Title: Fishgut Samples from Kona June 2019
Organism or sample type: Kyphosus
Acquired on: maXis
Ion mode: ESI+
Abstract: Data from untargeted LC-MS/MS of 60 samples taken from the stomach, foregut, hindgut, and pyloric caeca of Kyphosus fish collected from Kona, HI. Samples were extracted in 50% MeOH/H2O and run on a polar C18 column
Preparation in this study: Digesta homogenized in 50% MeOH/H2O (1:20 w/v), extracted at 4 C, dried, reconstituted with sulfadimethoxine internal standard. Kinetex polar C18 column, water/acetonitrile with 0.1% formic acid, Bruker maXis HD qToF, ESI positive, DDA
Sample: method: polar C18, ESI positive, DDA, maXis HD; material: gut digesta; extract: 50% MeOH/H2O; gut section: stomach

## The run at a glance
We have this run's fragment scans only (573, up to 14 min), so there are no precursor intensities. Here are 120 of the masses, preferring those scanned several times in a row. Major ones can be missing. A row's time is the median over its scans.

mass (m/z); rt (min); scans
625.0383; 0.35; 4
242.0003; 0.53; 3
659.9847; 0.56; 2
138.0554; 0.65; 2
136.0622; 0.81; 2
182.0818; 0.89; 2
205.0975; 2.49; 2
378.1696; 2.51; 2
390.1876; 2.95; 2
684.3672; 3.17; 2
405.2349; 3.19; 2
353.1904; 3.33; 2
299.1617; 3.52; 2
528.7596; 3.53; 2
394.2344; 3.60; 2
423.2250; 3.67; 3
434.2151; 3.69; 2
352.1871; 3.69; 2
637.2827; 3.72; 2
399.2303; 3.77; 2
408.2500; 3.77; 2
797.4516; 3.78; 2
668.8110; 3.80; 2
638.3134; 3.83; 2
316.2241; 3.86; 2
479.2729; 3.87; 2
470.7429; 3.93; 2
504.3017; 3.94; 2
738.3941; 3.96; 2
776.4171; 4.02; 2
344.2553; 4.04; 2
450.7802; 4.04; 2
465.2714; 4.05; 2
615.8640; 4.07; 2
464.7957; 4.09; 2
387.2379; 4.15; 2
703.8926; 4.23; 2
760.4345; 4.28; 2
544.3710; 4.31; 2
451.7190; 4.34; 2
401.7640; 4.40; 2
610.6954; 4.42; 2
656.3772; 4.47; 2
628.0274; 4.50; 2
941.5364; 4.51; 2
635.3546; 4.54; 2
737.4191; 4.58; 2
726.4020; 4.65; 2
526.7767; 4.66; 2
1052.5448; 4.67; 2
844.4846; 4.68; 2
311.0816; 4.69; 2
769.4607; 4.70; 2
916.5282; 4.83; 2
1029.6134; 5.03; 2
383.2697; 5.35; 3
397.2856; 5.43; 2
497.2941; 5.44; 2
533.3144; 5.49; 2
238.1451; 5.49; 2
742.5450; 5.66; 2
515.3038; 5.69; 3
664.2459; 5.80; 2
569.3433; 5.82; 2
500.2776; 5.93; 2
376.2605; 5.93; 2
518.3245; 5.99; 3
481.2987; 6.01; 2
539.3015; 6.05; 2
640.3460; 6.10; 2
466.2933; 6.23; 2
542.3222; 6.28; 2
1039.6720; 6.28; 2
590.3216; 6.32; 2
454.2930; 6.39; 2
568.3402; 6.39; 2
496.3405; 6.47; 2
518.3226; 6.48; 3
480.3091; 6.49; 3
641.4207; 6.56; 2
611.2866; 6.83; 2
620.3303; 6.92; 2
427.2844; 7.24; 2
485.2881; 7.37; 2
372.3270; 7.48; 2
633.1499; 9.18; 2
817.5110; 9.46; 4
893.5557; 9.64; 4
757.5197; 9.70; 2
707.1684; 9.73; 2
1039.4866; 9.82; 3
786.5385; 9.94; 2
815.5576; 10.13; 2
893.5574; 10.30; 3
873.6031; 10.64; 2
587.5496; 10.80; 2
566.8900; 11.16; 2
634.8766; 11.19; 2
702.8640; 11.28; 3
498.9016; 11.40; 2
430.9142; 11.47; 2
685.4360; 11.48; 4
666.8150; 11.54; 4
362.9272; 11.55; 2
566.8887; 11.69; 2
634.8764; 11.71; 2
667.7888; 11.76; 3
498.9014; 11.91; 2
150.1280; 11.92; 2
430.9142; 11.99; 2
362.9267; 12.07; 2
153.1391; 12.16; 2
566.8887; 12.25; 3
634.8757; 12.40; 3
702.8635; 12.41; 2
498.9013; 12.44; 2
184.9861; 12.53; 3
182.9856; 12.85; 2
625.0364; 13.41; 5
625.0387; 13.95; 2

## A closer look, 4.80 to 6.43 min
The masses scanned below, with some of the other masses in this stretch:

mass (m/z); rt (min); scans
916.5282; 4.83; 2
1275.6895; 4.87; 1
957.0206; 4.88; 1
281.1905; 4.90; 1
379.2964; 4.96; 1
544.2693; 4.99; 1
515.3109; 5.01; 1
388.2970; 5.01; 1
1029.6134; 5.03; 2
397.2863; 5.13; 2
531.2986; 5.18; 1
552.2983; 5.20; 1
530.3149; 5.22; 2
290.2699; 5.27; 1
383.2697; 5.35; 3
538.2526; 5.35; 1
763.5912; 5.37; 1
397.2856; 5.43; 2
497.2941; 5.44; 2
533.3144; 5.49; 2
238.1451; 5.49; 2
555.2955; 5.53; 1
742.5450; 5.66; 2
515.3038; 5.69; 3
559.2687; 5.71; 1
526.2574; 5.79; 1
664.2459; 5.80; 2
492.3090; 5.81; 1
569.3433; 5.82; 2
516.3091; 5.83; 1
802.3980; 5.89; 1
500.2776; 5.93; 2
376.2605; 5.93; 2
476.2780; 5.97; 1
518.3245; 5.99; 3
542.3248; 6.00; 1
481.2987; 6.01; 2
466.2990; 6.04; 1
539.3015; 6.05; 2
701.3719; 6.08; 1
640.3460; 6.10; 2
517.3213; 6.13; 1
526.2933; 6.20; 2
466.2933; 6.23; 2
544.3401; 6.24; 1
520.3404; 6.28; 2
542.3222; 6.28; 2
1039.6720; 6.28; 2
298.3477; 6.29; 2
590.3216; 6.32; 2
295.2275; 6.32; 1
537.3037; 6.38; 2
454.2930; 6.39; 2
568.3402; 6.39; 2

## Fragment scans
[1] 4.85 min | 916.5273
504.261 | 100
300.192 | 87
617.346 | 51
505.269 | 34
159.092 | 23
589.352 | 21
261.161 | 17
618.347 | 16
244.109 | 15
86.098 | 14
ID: Small ions: 159.092 C10H11N2+. No confident formula. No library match.

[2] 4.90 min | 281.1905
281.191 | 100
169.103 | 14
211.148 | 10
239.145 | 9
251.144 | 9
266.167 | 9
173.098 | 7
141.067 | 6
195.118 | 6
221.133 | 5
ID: Best ion formula, uncertain: C20H25O+. (p = 0.81).
Peaks:
- 281.191 precursor
- 266.167 C19H22O+•
- 251.144 C18H19O+ (C2H6 lost)
- 239.145 C17H19O+ (C3H6 lost)
- 221.133 C17H17+ (C3H8O lost)
- 211.148 C16H19+ (C4H6O lost)
- 195.118 C15H15+ (C5H10O lost)
- 169.103 C13H13+
Candidates for C20H24O [M+H]+, with the chance of each:
- C=C1CC2=C(CCC3C2=CCC3C)C2(C)CCC(=O)C=C12, p=0.16
- CC1CC=C2C3=C(CCC21C)C1(C)CCC(=O)C=C1C=C3, p=0.10
- something else, p=0.74

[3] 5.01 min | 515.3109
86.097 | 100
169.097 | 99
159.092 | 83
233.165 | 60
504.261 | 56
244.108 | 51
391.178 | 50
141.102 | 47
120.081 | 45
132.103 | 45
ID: Small ions: 159.092 C10H11N2+, 132.103 C6H14NO2+, 120.081 C8H10N+, 86.097 C5H12N+. No confident formula. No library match.

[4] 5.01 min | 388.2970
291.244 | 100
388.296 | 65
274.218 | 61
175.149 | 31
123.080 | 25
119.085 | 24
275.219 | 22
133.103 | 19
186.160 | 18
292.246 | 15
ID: Ranked ion formulas (unconfirmed): C23H38N3O2+ 0.25. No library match.

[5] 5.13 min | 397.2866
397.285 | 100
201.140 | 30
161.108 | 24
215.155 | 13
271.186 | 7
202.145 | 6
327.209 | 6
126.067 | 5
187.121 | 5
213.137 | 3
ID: Small ions: 161.108 C10H13N2+. No confident formula. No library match.

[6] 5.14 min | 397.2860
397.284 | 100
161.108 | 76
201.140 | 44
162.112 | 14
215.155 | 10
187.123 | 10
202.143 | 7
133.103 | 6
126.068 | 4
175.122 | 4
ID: Ranked ion formulas (unconfirmed): C25H37N2O2+ 0.67. Top candidate: [M+H]+ of C25H36N2O2. Under C25H37N2O2+: fragments: 215.155 C14H19N2+, 201.140 C13H17N2+, 187.123 C12H15N2+, 161.108 C10H13N2+, 133.103 C10H13+. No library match.

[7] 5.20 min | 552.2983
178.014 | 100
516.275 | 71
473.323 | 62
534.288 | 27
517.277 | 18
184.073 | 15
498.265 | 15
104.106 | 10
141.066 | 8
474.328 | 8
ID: Ion C27H47NNaO7S+, likely [M+Na]+ of C27H47NO7S; structure open. This ion alone may not settle the call. (p = 0.93).
Peaks:
- 534.288 C27H45NNaO6S+ (H2O lost)

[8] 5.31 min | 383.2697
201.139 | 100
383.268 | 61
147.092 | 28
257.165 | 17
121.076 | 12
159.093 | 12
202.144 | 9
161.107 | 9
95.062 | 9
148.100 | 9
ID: Ranked ion formulas (unconfirmed): C24H35N2O2+ 0.52. Top candidate: [M+H]+ of C24H34N2O2. Under C24H35N2O2+: assigned product ions: 257.165 C16H21N2O+, 201.139 C13H17N2+, 161.107 C10H13N2+, 147.092 C9H11N2+, 121.076 C7H9N2+. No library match.

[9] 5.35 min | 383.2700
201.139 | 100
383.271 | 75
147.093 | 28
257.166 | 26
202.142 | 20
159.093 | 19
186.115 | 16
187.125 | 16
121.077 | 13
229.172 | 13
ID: Small ions: 159.093 C10H11N2+, 147.093 C9H11N2+. Ranked ion formulas (unconfirmed): C24H35N2O2+ 0.47. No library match.

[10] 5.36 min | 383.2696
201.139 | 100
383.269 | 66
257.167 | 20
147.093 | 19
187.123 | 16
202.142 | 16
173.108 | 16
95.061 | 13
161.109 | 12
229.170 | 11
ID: Small ions: 173.108 C11H13N2+, 95.061 C5H7N2+. Ranked ion formulas (unconfirmed): C24H35N2O2+ 0.47. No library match.

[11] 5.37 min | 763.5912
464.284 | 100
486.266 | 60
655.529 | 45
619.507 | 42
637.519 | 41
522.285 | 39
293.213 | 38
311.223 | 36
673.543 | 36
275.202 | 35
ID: No confident formula. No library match.

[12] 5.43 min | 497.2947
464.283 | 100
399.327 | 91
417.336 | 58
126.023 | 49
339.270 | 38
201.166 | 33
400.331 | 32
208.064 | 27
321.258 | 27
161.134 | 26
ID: The ion is C27H45O6S+. (p = 0.91).
Peaks:
- 417.336 C27H45O3+ (SO3 lost)
- 399.327 C27H43O2+ (H2O4S lost)
- 339.270 C24H35O+
- 321.258 C24H33+
- 161.134 C12H17+

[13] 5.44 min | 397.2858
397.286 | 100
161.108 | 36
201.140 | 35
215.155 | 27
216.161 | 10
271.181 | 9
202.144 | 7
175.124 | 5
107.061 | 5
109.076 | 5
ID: Best ion formula, uncertain: C25H37N2O2+. (p = 0.54).
Peaks:
- 397.286 precursor
- 271.181 C17H23N2O+
- 215.155 C14H19N2+
- 201.140 C13H17N2+
- 175.124 C11H15N2+
- 161.108 C10H13N2+
- 109.076 C6H9N2+
- 107.061 C6H7N2+

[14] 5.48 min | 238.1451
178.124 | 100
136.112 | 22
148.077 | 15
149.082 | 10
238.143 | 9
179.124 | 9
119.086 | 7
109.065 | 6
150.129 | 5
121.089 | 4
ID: Ion C13H20NO3+, likely [M+H]+ of C13H19NO3; structure open. (p = 0.85).
Peaks:
- 238.143 precursor
- 178.124 C11H16NO+ (C2H4O2 lost)
- 150.129 C10H16N+ (C3H4O3 lost)
- 148.077 C9H10NO+ (C4H10O2 lost)
- 136.112 C9H14N+
- 119.086 C9H11+
- 109.065 C7H9O+

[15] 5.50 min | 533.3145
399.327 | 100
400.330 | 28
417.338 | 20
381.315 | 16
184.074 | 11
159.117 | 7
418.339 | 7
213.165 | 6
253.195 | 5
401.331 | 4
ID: The ion is C27H49O8S+.

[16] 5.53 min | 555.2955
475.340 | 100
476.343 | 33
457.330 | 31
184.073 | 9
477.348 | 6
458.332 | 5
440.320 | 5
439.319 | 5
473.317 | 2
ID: Ion C27H48NaO8S+, likely [M+Na]+ of C27H48O8S; structure open. (p = 0.99). Likely class: Steroids and steroid derivatives.
Peaks:
- 475.340 C27H48NaO5+ (SO3 lost)
- 457.330 C27H46NaO4+ (H2O4S lost)

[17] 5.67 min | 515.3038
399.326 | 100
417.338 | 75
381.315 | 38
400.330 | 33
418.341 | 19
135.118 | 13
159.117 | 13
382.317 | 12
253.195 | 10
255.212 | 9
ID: Ion C27H47O7S+, likely [M+H]+ of C27H46O7S; structure open.

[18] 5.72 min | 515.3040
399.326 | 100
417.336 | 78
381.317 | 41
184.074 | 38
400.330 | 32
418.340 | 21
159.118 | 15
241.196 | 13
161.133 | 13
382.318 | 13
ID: Small ions: 161.133 C12H17+, 159.118 C12H15+. No confident formula. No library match.

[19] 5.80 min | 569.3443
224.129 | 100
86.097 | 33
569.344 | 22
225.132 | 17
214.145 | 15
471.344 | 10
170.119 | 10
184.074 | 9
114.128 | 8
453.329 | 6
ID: Small ions: 114.128 C7H16N+, 86.097 C5H12N+. No confident formula. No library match.

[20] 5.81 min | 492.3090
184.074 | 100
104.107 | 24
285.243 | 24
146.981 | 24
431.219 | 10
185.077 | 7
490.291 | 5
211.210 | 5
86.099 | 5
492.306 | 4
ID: Probably LPC 16:2, C24H46NO7P, as [M+H]+. (p = 0.87).
Peaks:
- 492.306 precursor
- 285.243 C17H33O3+
- 184.074 C5H15NO4P+
- 104.107 C5H14NO+

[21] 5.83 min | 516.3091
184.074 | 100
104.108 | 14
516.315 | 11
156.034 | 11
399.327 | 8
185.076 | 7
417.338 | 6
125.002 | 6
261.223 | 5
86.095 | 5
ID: Level 3: LPC 18:4 | C26H46NO7P | [M+H]+.
Peaks:
- 516.315 precursor
- 261.223 C18H29O+
- 184.074 C5H15NO4P+
- 104.108 C5H14NO+

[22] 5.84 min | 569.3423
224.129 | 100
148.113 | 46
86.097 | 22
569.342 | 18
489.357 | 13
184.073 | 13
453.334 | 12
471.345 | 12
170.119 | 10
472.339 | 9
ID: Small ions: 170.119 C9H16NO2+, 148.113 C10H14N+, 86.097 C5H12N+. No confident formula. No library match.

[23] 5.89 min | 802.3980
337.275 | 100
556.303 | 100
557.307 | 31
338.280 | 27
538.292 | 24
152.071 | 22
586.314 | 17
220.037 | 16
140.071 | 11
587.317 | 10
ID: Small ions: 152.071 C8H10NO2+, 140.071 C7H10NO2+. No confident formula. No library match.

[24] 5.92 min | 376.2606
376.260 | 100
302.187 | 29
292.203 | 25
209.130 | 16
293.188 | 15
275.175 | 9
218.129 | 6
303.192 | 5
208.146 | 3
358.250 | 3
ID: Likely CC(C)(C)C(=O)Nc1cc(NC(=O)C(C)(C)C)cc(NC(=O)C(C)(C)C)c1 (C21H33N3O3, [M+H]+). (p = 0.71).
Peaks:
- 376.260 precursor
- 358.250 C21H32N3O2+ (H2O lost)
- 302.187 C17H24N3O2+ (C4H10O lost)
- 293.188 C16H25N2O3+ (C5H9N lost)
- 292.203 C16H26N3O2+ (C5H8O lost)
- 275.175 C16H23N2O2+
- 218.129 C12H16N3O+
- 209.130 C11H17N2O2+
- 208.146 C11H18N3O+
Candidates for C21H33N3O3 [M+H]+, with the chance of each:
- CC(C)(C)C(=O)Nc1cc(NC(=O)C(C)(C)C)cc(NC(=O)C(C)(C)C)c1, p=0.71
- something else, p=0.29

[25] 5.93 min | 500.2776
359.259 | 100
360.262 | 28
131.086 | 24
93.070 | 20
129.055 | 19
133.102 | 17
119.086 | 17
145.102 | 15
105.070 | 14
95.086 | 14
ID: lysophosphatidylethanolamine; LPE 20:5; C25H42NO7P; [M+H]+.
Peaks:
- 359.259 C23H35O3+
- 145.102 C11H13+
- 133.102 C10H13+
- 131.086 C10H11+
- 129.055 C6H9O3+
- 119.086 C9H11+
- 105.070 C8H9+
- 95.086 C7H11+
- 93.070 C7H9+

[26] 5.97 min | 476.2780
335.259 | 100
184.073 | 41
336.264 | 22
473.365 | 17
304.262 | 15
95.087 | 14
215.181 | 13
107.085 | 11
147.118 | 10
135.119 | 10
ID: The ion is C23H43NO7P+. (p = 0.97).
Peaks:
- 335.259 C21H35O3+
- 215.181 C16H23+
- 184.073 C5H15NO4P+
- 147.118 C11H15+

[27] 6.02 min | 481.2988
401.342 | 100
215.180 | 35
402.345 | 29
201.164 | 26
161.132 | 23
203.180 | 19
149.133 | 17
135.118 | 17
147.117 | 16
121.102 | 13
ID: Ion C27H45O5S+, likely [M+H-2H2O]+ of C27H48O7S; structure open. (p = 0.82). Likely class: Steroids and steroid derivatives.
Peaks:
- 401.342 C27H45O2+ (SO3 lost)
- 215.180 C16H23+
- 203.180 C15H23+
- 201.164 C15H21+
- 161.132 C12H17+
- 149.133 C11H17+
- 147.117 C11H15+
- 135.118 C10H15+
- 121.102 C9H13+

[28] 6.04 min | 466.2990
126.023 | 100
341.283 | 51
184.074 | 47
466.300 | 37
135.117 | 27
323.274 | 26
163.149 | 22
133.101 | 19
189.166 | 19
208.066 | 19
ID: Taurolithocholic acid, C26H45NO5S, [M+H-H2O]+, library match (level 2). SMILES CC(CCC(=O)NCCS(=O)(=O)O)C1CCC2C3CCC4CC(O)CCC4(C)C3CCC12C.
Peaks:
- 466.300 precursor
- 323.274 C24H35+
- 208.066 C7H14NO4S+
- 189.166 C14H21+
- 163.149 C12H19+
- 135.117 C10H15+
- 126.023 C2H8NO3S+

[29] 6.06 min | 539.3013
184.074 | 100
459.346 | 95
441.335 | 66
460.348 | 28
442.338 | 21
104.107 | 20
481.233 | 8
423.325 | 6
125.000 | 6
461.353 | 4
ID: Losses from the precursor: SO3 to 459.346. Small ions: 104.107 C5H14NO+. No confident formula. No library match.

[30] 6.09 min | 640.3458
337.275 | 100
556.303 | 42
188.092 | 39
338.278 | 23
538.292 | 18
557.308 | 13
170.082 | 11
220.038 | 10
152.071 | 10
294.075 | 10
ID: Ion C29H55NO12P+, likely [M+H]+ of C29H54NO12P; structure open. (p = 0.98). Likely class: Glycerophospholipids.
Peaks:
- 337.275 C21H37O3+
- 294.075 C10H17NO7P+
- 220.038 C7H11NO5P+
- 188.092 C8H14NO4+
- 170.082 C8H12NO3+
- 152.071 C8H10NO2+
Candidates for C29H54NO12P [M+H]+, with the chance of each:
- CCCCCC=CCC=CCCCCCCCC(=O)OCC(O)COP(=O)(O)OCCNCC1(O)OCC(O)C(O)C1O, p=0.44
- CCCCCC=CCC=CCCCCCCCC(=O)OC(CO)COP(=O)(O)OCCNCC1(O)OCC(O)C(O)C1O, p=0.27
- Hexosyl LPE 18:2, CCCCCC=CCC=CCCCCCCCC(=O)OC(CO)COP(=O)(O)OCCNC1OC(CO)C(O)C(O)C1O, p=0.06
- something else, p=0.23

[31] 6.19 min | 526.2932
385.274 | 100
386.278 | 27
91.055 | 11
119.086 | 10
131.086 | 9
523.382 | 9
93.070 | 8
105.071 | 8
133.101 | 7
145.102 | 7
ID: lysophosphatidylethanolamine; LPE 22:6; C27H44NO7P; [M+H]+.
Peaks:
- 385.274 C25H37O3+
- 145.102 C11H13+
- 133.101 C10H13+
- 131.086 C10H11+
- 119.086 C9H11+
- 105.071 C8H9+
- 93.070 C7H9+
- 91.055 C7H7+

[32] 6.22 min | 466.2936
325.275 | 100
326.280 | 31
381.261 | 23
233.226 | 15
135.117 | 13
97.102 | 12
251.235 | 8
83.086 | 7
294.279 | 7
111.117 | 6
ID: lysophosphatidylethanolamine; LPE 17:1; C22H44NO7P; [M+H]+. Double-bond position and branching are not determined.
Peaks:
- 325.275 C20H37O3+
- 294.279 C19H36NO+
- 135.117 C10H15+
- 111.117 C8H15+
- 97.102 C7H13+
- 83.086 C6H11+

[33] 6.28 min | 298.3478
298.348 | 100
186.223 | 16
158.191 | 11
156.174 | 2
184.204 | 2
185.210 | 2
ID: The ion is C20H44N+. (p = 1.00).
Peaks:
- 298.348 precursor
- 186.223 C12H28N+
- 158.191 C10H24N+

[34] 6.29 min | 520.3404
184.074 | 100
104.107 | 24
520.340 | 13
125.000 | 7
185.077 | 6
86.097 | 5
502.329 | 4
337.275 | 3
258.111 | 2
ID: Level 3: LPC 18:2 | C26H50NO7P | [M+H]+. Double-bond position and branching are not determined.
Peaks:
- 520.340 precursor
- 502.329 C26H49NO6P+ (H2O lost)
- 184.074 C5H15NO4P+
- 125.000 C2H6O4P+
- 104.107 C5H14NO+
- 86.097 C5H12N+

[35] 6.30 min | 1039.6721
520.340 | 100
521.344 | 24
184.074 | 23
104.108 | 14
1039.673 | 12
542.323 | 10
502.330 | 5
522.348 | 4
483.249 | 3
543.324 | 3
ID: Comes out with scan 34, and together they fit one molecule, C26H50NO7P, as [M+H]+ there and [2M+H]+ here. That would make the ion C52H101N2O14P2+.

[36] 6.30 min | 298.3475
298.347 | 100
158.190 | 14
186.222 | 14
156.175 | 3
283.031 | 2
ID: The ion is C20H44N+. (p = 1.00).
Peaks:
- 298.347 precursor
- 186.222 C12H28N+
- 158.190 C10H24N+
- 156.175 C10H22N+

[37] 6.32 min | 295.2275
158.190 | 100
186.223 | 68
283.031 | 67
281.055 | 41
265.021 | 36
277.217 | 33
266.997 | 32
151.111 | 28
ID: Best ion formula, uncertain: C18H31O3+. This ion alone may not settle the call. Much of the strong signal is not assigned to this ion.

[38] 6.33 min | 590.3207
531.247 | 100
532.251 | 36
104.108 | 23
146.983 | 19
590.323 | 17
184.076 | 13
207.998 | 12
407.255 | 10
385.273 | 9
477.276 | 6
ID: Tentatively the lipid LPC 22:6 (C30H50NO7P, [M+Na]+). (p = 0.62).
Peaks:
- 590.323 precursor
- 531.247 C27H41NaO7P+ (C3H9N lost)
- 207.998 C3H8NNaO6P+
- 184.076 C12H10NO+
- 146.983 C2H5NaO4P+
- 104.108 C5H14NO+

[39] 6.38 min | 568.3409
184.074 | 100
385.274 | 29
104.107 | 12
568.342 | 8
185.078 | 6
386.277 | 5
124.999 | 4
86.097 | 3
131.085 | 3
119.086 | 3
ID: Comes out with scan 38, and together they fit one molecule, C30H50NO7P, as [M+Na]+ there and [M+H]+ here. Fragments are those of a lysophosphatidylcholine. Mass fits LPC 22:6, C30H50NO7P, as [M+H]+. Double-bond position and branching are not determined.
Peaks:
- 568.342 precursor
- 184.074 C5H15NO4P+
- 104.107 C5H14NO+

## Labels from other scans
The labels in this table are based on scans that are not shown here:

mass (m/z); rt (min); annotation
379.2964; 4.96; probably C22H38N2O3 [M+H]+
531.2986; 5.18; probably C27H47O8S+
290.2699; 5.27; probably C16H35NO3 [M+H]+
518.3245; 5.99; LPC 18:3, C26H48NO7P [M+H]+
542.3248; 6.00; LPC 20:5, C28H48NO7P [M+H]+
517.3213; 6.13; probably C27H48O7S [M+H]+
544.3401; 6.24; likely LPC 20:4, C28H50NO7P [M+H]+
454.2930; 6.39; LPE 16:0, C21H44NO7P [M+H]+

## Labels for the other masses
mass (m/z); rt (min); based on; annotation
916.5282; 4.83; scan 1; unassigned
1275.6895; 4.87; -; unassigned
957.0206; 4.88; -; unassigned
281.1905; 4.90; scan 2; tentatively C20H25O+
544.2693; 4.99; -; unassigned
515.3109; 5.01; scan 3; unassigned
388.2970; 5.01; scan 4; unassigned
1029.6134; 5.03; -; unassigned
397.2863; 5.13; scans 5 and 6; unassigned
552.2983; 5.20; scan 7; probably C27H47NO7S [M+Na]+
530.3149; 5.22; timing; probably [M+H]+ of the molecule that gives 552.2983 (C27H47NO7S)
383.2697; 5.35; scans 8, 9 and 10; unassigned
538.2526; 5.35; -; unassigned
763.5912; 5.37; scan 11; unassigned
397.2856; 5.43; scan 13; tentatively C25H37N2O2+
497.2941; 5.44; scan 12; C27H45O6S+
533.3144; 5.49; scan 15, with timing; probably [M+H]+ of the molecule that gives 555.2955 (C27H48O8S)
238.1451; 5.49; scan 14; probably C13H19NO3 [M+H]+
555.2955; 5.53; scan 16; probably C27H48O8S [M+Na]+
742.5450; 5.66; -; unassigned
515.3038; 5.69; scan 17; probably C27H46O7S [M+H]+
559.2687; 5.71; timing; probably [M+2Na-H]+ of the molecule that gives 515.3038 (C27H46O7S)
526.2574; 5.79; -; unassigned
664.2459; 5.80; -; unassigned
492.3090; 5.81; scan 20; likely LPC 16:2, C24H46NO7P [M+H]+
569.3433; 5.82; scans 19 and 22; unassigned
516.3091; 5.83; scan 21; LPC 18:4, C26H46NO7P [M+H]+
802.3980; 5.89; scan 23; unassigned
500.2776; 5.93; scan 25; LPE 20:5, C25H42NO7P [M+H]+
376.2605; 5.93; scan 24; likely CC(C)(C)C(=O)Nc1cc(NC(=O)C(C)(C)C)cc(NC(=O)C(C)(C)C)c1, C21H33N3O3 [M+H]+, usually a lab contaminant
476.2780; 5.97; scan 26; C23H43NO7P+
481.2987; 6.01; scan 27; probably C27H48O7S [M+H-2H2O]+
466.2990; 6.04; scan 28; putatively Taurolithocholic acid, C26H45NO5S [M+H-H2O]+
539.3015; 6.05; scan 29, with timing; probably [M+Na]+ of the molecule that gives 517.3213 (C27H48O7S)
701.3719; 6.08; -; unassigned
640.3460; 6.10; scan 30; probably C29H54NO12P [M+H]+
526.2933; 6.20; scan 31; LPE 22:6, C27H44NO7P [M+H]+
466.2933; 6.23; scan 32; LPE 17:1, C22H44NO7P [M+H]+
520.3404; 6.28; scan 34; LPC 18:2, C26H50NO7P [M+H]+
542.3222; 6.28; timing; probably [M+Na]+ of the molecule that gives 520.3404 (LPC 18:2)
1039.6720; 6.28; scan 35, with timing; probably [2M+H]+ of the molecule that gives 520.3404 (LPC 18:2)
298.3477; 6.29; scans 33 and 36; C20H44N+
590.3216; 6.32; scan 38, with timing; probably [M+Na]+ of the molecule that gives 568.3402 (LPC 22:6)
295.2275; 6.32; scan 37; tentatively C18H31O3+ (the spectrum may be mixed)
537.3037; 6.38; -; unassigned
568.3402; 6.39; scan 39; LPC 22:6, C30H50NO7P [M+H]+

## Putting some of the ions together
- At 5.20 min, 2 masses probably come from one molecule, C27H47NO7S: 552.2983 [M+Na]+ and 530.3149 [M+H]+.
- At 5.53 min, 2 masses probably come from one molecule, C27H48O8S: 555.2955 [M+Na]+ and 533.3144 [M+H]+.
- At 5.69 min, 2 masses probably come from one molecule, C27H46O7S: 515.3038 [M+H]+ and 559.2687 [M+2Na-H]+.
- At 6.13 min, 2 masses probably come from one molecule, C27H48O7S: 517.3213 [M+H]+ and 539.3015 [M+Na]+.
- At 6.28 min, 3 masses probably come from one molecule, LPC 18:2 (C26H50NO7P): 520.3404 [M+H]+, 542.3222 [M+Na]+ and 1039.6720 [2M+H]+.
- At 6.39 min, 2 masses probably come from one molecule, LPC 22:6 (C30H50NO7P): 568.3402 [M+H]+ and 590.3216 [M+Na]+.